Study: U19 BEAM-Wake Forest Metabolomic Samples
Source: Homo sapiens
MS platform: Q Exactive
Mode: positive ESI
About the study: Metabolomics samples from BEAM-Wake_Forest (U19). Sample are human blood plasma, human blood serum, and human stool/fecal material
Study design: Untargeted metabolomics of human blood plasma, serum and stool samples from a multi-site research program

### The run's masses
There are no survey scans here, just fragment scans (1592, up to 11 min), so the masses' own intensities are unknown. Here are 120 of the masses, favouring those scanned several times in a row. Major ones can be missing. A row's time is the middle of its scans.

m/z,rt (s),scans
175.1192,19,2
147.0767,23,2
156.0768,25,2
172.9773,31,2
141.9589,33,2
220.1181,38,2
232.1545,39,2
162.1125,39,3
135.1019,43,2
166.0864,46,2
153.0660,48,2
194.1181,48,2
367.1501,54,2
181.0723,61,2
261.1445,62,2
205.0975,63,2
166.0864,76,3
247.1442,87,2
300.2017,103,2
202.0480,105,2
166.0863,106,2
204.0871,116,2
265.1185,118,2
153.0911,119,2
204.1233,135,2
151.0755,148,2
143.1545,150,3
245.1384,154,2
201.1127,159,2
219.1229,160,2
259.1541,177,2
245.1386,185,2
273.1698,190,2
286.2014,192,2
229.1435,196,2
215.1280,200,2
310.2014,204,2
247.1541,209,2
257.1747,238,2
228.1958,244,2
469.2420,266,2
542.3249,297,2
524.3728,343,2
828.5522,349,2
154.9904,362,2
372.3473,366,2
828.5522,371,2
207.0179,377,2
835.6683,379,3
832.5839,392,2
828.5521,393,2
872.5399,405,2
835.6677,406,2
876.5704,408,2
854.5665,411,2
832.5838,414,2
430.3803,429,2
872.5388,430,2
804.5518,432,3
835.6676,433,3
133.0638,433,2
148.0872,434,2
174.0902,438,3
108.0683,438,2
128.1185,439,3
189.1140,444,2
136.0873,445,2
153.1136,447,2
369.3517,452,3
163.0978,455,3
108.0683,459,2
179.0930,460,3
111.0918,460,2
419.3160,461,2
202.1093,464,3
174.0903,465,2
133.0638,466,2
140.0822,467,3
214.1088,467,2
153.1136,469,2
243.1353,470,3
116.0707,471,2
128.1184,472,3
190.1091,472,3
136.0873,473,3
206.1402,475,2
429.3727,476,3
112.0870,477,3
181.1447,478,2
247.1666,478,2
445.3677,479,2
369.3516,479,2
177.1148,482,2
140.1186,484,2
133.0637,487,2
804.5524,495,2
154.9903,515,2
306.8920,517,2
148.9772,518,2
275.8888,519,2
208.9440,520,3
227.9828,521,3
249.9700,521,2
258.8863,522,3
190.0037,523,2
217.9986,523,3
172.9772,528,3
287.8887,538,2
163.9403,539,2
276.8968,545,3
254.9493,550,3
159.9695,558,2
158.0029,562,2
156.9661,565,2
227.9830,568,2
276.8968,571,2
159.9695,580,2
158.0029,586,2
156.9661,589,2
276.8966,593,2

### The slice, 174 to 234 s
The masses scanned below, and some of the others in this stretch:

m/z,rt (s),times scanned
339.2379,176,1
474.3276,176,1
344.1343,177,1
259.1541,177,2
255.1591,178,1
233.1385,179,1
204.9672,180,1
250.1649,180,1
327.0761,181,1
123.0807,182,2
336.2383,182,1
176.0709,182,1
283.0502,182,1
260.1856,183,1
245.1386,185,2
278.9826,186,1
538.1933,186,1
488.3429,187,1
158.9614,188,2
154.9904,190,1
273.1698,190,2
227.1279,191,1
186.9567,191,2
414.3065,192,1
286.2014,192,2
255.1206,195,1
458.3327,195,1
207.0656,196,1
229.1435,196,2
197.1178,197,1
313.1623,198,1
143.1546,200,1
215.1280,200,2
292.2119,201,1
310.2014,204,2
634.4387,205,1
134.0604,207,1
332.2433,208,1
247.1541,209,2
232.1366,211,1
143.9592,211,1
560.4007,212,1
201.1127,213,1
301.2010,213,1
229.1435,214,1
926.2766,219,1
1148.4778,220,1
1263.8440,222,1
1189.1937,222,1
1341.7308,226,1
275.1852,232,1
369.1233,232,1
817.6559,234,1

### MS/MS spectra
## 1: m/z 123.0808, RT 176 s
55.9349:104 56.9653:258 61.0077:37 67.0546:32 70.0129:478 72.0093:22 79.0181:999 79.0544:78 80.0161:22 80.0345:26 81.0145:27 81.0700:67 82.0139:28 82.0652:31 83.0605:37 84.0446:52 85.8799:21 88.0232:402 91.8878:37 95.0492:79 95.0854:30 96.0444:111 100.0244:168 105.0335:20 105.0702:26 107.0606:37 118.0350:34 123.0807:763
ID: C8H11O+; most likely C8H10O as [M+H]+. No structure assigned.

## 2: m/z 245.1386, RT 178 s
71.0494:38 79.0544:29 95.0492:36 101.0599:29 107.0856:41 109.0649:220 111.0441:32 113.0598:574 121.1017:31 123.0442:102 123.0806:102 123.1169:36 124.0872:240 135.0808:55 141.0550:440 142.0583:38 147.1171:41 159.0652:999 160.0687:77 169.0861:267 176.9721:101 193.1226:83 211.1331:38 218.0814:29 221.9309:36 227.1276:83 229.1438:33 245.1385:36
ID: Tentative composition C12H21O5+. Confidence 0.81.
Assigned peaks: 107.0856 C8H11+; 109.0649 C7H9O+; 113.0598 C6H9O2+; 123.0442 C7H7O2+; 123.0806 C8H11O+; 135.0808 C9H11O+; 141.0550 C7H9O3+; 147.1171 C11H15+; 159.0652 C7H11O4+; 169.0861 C9H13O3+; 227.1276 C12H19O4+; 245.1385 C12H21O5+ (precursor)

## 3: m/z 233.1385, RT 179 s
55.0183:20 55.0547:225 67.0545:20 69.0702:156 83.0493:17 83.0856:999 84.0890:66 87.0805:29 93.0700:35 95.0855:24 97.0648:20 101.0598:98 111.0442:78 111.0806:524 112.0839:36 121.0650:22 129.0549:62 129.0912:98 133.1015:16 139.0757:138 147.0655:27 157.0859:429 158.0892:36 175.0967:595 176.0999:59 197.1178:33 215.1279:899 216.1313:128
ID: Tentatively 8-(3-hydroxypropoxy)-8-oxooctanoic acid, O=C(O)CCCCCCC(=O)OCCCO or a related isomer (C11H20O5, [M+H]+). Confidence 0.52.
Ranked candidates for C11H20O5 [M+H]+: 8-(3-hydroxypropoxy)-8-oxooctanoic acid, O=C(O)CCCCCCC(=O)OCCCO (38%); CC(O)COC(=O)CCCCCCC(=O)O (in silico) (4%); something else (58%)
Assigned peaks: 55.0547 C4H7+; 69.0702 C5H9+; 83.0856 C6H11+; 101.0598 C5H9O2+; 111.0442 C6H7O2+; 111.0806 C7H11O+; 129.0549 C6H9O3+; 129.0912 C7H13O2+; 139.0757 C8H11O2+; 157.0859 C8H13O3+; 175.0967 C8H15O4+; 215.1279 C11H19O4+

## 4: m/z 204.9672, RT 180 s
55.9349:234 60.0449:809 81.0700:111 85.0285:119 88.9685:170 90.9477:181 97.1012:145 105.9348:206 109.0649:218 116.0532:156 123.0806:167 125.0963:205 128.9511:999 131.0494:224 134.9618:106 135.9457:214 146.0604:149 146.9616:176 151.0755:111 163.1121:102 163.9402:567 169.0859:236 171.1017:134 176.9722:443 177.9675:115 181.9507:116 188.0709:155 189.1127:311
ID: Reads as inorganic or metal-containing ion. A better scan would help confirm this. Confidence 0.78.

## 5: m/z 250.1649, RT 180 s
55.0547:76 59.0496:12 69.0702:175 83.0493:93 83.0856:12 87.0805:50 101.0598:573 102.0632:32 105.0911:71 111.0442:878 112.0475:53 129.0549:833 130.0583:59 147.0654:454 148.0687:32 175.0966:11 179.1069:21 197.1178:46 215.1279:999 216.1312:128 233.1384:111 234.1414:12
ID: Elutes with scan 3, and the two masses fit one molecule, C11H20O5, as [M+H]+ there and [M+NH4]+ here. Without that clue: [M+NH4]+ of C11H20O5; best candidate, uncertain: neopentyl glycol adipate, CC(C)(CO)COC(=O)CCCCC(=O)O. Confidence 0.64.
Ranked candidates for C11H20O5 [M+NH4]+: neopentyl glycol adipate, CC(C)(CO)COC(=O)CCCCC(=O)O (64%); 6-(2-hydroxypentoxy)-6-oxohexanoic acid, CCCC(O)COC(=O)CCCCC(=O)O (4%); 6-(3-hydroxypentoxy)-6-oxohexanoic acid, CCC(O)CCOC(=O)CCCCC(=O)O (4%); 6-(5-hydroxypentoxy)-6-oxohexanoic acid, O=C(O)CCCCC(=O)OCCCCCO (3%); something else (25%)
Assigned peaks: 55.0547 C4H7+; 69.0702 C5H9+; 83.0493 C5H7O+; 87.0805 C5H11O+; 101.0598 C5H9O2+; 105.0911 C5H13O2+; 111.0442 C6H7O2+; 129.0549 C6H9O3+; 147.0654 C6H11O4+; 197.1178 C11H17O3+; 215.1279 C11H19O4+; 233.1384 C11H21O5+

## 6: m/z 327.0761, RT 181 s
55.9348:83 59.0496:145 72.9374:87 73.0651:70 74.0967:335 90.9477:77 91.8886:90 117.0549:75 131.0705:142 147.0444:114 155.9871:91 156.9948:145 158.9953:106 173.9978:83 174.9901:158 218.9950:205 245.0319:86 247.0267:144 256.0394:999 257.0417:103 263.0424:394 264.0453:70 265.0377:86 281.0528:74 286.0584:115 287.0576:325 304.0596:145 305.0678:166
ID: By mass alone: 131.0705 C6H11O3+, 117.0549 C5H9O3+, 74.0967 C4H12N+, 73.0651 C4H9O+, 59.0496 C3H7O+.

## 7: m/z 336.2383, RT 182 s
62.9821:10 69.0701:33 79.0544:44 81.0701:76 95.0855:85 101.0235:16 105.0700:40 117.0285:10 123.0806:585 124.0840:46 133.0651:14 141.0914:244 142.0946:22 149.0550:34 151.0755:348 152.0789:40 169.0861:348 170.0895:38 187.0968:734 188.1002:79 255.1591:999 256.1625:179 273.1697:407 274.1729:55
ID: C16H34NO6+; most likely C16H30O6 as [M+NH4]+. No structure assigned. Confidence 0.84.
Assigned peaks: 79.0544 C6H7+; 81.0701 C6H9+; 95.0855 C7H11+; 105.0700 C8H9+; 123.0806 C8H11O+; 141.0914 C8H13O2+; 151.0755 C9H11O2+; 169.0861 C9H13O3+; 255.1591 C14H23O4+; 273.1697 C14H25O5+

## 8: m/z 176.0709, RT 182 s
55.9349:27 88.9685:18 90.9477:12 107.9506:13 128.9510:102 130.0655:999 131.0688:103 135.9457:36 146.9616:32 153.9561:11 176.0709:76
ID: [M+H]+ of C10H9NO2, probably Indole-3-acetic acid, O=C(O)Cc1c[nH]c2ccccc12. Confidence 0.78.
Ranked candidates for C10H9NO2 [M+H]+: Indole-3-acetic acid, O=C(O)Cc1c[nH]c2ccccc12 (78%); something else (22%)
Assigned peaks: 130.0655 C9H8N+ indolylmethyl (quinolinium); 176.0709 C10H10NO2+ (precursor)

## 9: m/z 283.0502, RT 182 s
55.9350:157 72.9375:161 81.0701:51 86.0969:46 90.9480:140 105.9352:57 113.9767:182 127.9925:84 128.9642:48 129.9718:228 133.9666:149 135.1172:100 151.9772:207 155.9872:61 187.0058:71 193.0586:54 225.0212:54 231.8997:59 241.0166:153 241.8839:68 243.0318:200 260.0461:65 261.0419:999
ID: Reads as iron adduct ion (FeC11H17NO4+). Confidence 0.83.

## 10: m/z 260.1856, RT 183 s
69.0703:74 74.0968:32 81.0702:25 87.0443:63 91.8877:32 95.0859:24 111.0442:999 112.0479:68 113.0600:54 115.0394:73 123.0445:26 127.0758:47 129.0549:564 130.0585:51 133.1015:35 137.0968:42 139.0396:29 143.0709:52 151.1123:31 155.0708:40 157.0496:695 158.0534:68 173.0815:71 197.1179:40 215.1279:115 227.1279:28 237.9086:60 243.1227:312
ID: C13H26NO4+; most likely C13H22O4 as [M+NH4]+. No structure assigned. Confidence 0.74.
Assigned peaks: 69.0703 C5H9+; 87.0443 C4H7O2+; 111.0442 C6H7O2+; 113.0600 C6H9O2+; 115.0394 C5H7O3+; 127.0758 C7H11O2+; 129.0549 C6H9O3+; 137.0968 C9H13O+; 143.0709 C7H11O3+; 173.0815 C8H13O4+; 215.1279 C11H19O4+

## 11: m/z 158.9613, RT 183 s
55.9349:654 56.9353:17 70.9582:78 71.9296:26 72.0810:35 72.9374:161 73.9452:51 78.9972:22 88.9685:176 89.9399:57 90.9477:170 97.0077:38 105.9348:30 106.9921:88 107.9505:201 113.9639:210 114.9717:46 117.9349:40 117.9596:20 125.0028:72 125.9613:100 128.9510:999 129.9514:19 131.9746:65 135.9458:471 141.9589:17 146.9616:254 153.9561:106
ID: Reads as salt cluster ion. Confidence 0.80.

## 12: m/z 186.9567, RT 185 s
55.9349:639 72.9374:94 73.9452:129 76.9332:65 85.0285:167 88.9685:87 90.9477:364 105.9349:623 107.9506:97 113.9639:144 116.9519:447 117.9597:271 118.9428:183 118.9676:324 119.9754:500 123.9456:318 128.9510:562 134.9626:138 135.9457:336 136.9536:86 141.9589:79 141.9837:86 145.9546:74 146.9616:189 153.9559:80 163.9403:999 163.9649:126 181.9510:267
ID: Reads as inorganic or metal-containing ion. Confidence 0.80.

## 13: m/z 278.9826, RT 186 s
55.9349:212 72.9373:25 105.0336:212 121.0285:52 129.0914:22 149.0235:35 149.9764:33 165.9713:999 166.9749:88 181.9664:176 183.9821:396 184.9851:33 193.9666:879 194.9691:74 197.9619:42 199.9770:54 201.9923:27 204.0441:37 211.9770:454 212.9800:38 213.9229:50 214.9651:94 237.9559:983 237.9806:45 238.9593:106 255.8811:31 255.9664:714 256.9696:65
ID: Reads as inorganic or metal-containing ion. Confidence 0.80.

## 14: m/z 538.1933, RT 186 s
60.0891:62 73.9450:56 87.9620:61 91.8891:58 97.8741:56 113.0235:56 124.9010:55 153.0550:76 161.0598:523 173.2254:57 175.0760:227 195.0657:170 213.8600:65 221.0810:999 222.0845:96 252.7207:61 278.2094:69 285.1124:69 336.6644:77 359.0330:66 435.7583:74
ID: Tentative composition C25H32NO12+. Confidence 0.58.
Assigned peaks: 113.0235 C5H5O3+; 153.0550 C8H9O3+; 161.0598 C10H9O2+; 175.0760 C11H11O2+; 195.0657 C10H11O4+; 221.0810 C12H13O4+; 285.1124 C17H17O4+

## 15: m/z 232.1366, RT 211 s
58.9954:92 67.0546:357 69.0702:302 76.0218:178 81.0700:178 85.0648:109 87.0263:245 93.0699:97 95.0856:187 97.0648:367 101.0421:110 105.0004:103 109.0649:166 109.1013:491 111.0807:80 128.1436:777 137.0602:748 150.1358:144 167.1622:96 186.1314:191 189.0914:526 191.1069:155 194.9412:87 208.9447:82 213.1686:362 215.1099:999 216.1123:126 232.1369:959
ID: C11H22NO2S+; most likely C11H21NO2S as [M+H]+. No structure assigned. Confidence 0.94. Likely class: Carboxylic acids and derivatives.
Ranked candidates for C11H21NO2S [M+H]+: 2-heptyl-1,3-thiazolidine-4-carboxylic acid, CCCCCCCC1NC(C(=O)O)CS1 (48%); something else (52%)
Assigned peaks: 58.9954 C2H3S+; 67.0546 C5H7+; 69.0702 C5H9+; 76.0218 C2H6NS+; 81.0700 C6H9+; 85.0648 C5H9O+; 87.0263 C4H7S+; 93.0699 C7H9+; 95.0856 C7H11+; 97.0648 C6H9O+; 101.0421 C5H9S+; 105.0004 C3H5O2S+; 109.0649 C7H9O+; 109.1013 C8H13+; 111.0807 C7H11O+; 128.1436 C8H18N+; 186.1314 C10H20NS+; 215.1099 C11H19O2S+; 232.1369 C11H22NO2S+ (precursor)

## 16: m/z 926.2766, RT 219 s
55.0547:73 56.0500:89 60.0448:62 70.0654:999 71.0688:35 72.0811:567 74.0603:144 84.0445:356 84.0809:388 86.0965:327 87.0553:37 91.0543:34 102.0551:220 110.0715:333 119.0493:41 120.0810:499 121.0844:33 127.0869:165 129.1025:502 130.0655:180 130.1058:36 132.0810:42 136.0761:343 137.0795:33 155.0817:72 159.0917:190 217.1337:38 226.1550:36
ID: By mass alone: 159.0917 C10H11N2+, 155.0817 C7H11N2O2+, 136.0761 C8H10NO+, 130.0655 C9H8N+, 129.1025 C6H13N2O+, 127.0869 C6H11N2O+, 120.0810 C8H10N+, 110.0715 C5H8N3+, 102.0551 C4H8NO2+, 86.0965 C5H12N+, 84.0809 C5H10N+, 84.0445 C4H6NO+, 74.0603 C3H8NO+, 72.0811 C4H10N+, 70.0654 C4H8N+, 60.0448 C2H6NO+, 56.0500 C3H6N+, 55.0547 C4H7+.

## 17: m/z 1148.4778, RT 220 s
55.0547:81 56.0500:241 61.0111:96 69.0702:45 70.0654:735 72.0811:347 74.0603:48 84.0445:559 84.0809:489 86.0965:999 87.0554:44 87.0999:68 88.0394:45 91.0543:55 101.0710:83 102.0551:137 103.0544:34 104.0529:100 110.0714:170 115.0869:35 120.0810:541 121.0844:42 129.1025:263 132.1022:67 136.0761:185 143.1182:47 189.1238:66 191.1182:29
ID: By mass alone: 136.0761 C8H10NO+, 132.1022 C6H14NO2+, 129.1025 C6H13N2O+, 120.0810 C8H10N+, 110.0714 C5H8N3+, 102.0551 C4H8NO2+, 101.0710 C4H9N2O+, 91.0543 C7H7+, 86.0965 C5H12N+, 84.0809 C5H10N+, 84.0445 C4H6NO+, 72.0811 C4H10N+, 70.0654 C4H8N+, 56.0500 C3H6N+, 55.0547 C4H7+.

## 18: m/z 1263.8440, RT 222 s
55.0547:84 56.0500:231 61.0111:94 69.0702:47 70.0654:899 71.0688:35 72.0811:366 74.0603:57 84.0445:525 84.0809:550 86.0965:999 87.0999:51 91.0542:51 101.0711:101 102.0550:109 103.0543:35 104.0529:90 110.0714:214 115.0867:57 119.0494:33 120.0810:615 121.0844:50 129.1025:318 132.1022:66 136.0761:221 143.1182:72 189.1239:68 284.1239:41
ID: By mass alone: 143.1182 C7H15N2O+, 136.0761 C8H10NO+, 132.1022 C6H14NO2+, 129.1025 C6H13N2O+, 120.0810 C8H10N+, 115.0867 C5H11N2O+, 110.0714 C5H8N3+, 102.0550 C4H8NO2+, 101.0711 C4H9N2O+, 91.0542 C7H7+, 86.0965 C5H12N+, 84.0809 C5H10N+, 84.0445 C4H6NO+, 74.0603 C3H8NO+, 72.0811 C4H10N+, 70.0654 C4H8N+, 56.0500 C3H6N+, 55.0547 C4H7+.

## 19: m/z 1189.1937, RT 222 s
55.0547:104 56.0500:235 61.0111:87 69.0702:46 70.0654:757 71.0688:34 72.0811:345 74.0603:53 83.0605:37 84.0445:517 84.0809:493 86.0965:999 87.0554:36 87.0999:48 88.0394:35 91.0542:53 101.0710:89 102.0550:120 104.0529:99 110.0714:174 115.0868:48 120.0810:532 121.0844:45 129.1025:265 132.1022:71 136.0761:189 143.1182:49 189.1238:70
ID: By mass alone: 136.0761 C8H10NO+, 132.1022 C6H14NO2+, 129.1025 C6H13N2O+, 120.0810 C8H10N+, 110.0714 C5H8N3+, 102.0550 C4H8NO2+, 101.0710 C4H9N2O+, 91.0542 C7H7+, 86.0965 C5H12N+, 84.0809 C5H10N+, 84.0445 C4H6NO+, 74.0603 C3H8NO+, 72.0811 C4H10N+, 70.0654 C4H8N+, 56.0500 C3H6N+, 55.0547 C4H7+.

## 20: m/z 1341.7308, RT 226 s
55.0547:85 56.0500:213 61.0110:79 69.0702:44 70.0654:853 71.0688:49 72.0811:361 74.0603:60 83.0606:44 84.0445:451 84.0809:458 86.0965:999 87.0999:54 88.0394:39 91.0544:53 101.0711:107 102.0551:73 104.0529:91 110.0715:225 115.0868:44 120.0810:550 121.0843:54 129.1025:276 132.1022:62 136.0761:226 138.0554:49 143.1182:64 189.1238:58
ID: By mass alone: 143.1182 C7H15N2O+, 136.0761 C8H10NO+, 132.1022 C6H14NO2+, 129.1025 C6H13N2O+, 120.0810 C8H10N+, 110.0715 C5H8N3+, 102.0551 C4H8NO2+, 101.0711 C4H9N2O+, 91.0544 C7H7+, 86.0965 C5H12N+, 84.0809 C5H10N+, 84.0445 C4H6NO+, 74.0603 C3H8NO+, 72.0811 C4H10N+, 70.0654 C4H8N+, 56.0500 C3H6N+, 55.0547 C4H7+.

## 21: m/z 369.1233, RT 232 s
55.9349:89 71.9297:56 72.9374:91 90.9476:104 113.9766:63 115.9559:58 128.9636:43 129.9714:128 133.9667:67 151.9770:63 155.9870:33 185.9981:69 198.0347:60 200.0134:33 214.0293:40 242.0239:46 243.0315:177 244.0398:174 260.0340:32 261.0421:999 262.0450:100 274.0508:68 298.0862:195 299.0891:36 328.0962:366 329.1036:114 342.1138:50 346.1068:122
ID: Candidate ion formulas, none certain: C15H21N4O5S+ 0.11.

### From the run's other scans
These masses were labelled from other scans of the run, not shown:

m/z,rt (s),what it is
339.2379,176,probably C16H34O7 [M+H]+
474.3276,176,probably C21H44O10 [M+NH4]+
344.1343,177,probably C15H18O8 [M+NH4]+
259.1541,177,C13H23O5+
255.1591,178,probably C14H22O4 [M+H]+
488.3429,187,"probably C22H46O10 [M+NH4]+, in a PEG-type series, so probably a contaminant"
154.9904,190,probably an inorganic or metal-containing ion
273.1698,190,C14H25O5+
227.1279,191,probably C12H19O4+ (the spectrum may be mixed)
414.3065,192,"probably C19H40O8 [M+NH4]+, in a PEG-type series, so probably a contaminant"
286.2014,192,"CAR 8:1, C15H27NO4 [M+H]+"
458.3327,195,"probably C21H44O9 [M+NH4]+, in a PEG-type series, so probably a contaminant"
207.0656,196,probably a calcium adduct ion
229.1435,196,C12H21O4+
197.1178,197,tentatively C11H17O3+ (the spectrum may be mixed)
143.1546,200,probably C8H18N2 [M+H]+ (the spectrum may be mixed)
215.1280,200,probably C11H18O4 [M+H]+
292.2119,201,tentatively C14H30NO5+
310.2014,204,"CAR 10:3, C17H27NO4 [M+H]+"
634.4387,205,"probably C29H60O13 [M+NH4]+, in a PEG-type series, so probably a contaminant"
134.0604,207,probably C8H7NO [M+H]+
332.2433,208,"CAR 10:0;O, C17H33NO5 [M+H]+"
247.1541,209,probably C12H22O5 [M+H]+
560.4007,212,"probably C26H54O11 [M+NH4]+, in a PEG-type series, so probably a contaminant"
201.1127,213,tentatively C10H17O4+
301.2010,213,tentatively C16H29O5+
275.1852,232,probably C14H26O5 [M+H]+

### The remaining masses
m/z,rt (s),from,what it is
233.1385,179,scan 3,"tentatively 8-(3-hydroxypropoxy)-8-oxooctanoic acid or an isomer, C11H20O5 [M+H]+"
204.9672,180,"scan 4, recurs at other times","probably an inorganic or metal-containing ion (perhaps background, or a peak's tail)"
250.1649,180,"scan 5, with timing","tentatively neopentyl glycol adipate, C11H20O5 [M+NH4]+, usually a lab contaminant, though it may just be [M+NH4]+ of the molecule that gives 233.1385 (tentatively 8-(3-hydroxypropoxy)-8-oxooctanoic acid or an isomer)"
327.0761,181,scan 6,unlabelled
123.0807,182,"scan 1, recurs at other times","probably C8H10O [M+H]+ (perhaps background, or a peak's tail)"
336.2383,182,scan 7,probably C16H30O6 [M+NH4]+
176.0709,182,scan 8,"likely Indole-3-acetic acid, C10H9NO2 [M+H]+"
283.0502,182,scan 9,probably an iron adduct ion
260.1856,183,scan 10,probably C13H22O4 [M+NH4]+
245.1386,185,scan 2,tentatively C12H21O5+
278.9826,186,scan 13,probably an inorganic or metal-containing ion
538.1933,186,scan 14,tentatively C25H32NO12+
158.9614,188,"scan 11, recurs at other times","probably a salt cluster ion (perhaps background, or a peak's tail)"
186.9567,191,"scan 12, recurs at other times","probably an inorganic or metal-containing ion (perhaps background, or a peak's tail)"
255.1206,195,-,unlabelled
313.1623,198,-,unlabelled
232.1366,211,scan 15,probably C11H21NO2S [M+H]+
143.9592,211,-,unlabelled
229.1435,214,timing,probably [M+H-H2O]+ of the molecule that gives 247.1541 (C12H22O5)
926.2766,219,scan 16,unlabelled
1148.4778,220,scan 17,unlabelled
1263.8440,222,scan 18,unlabelled
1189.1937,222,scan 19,unlabelled
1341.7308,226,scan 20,unlabelled
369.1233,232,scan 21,unlabelled
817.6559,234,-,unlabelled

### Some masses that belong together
- At 209 s, 2 masses probably come from one molecule, C12H22O5: 247.1541 [M+H]+ and 229.1435 [M+H-H2O]+.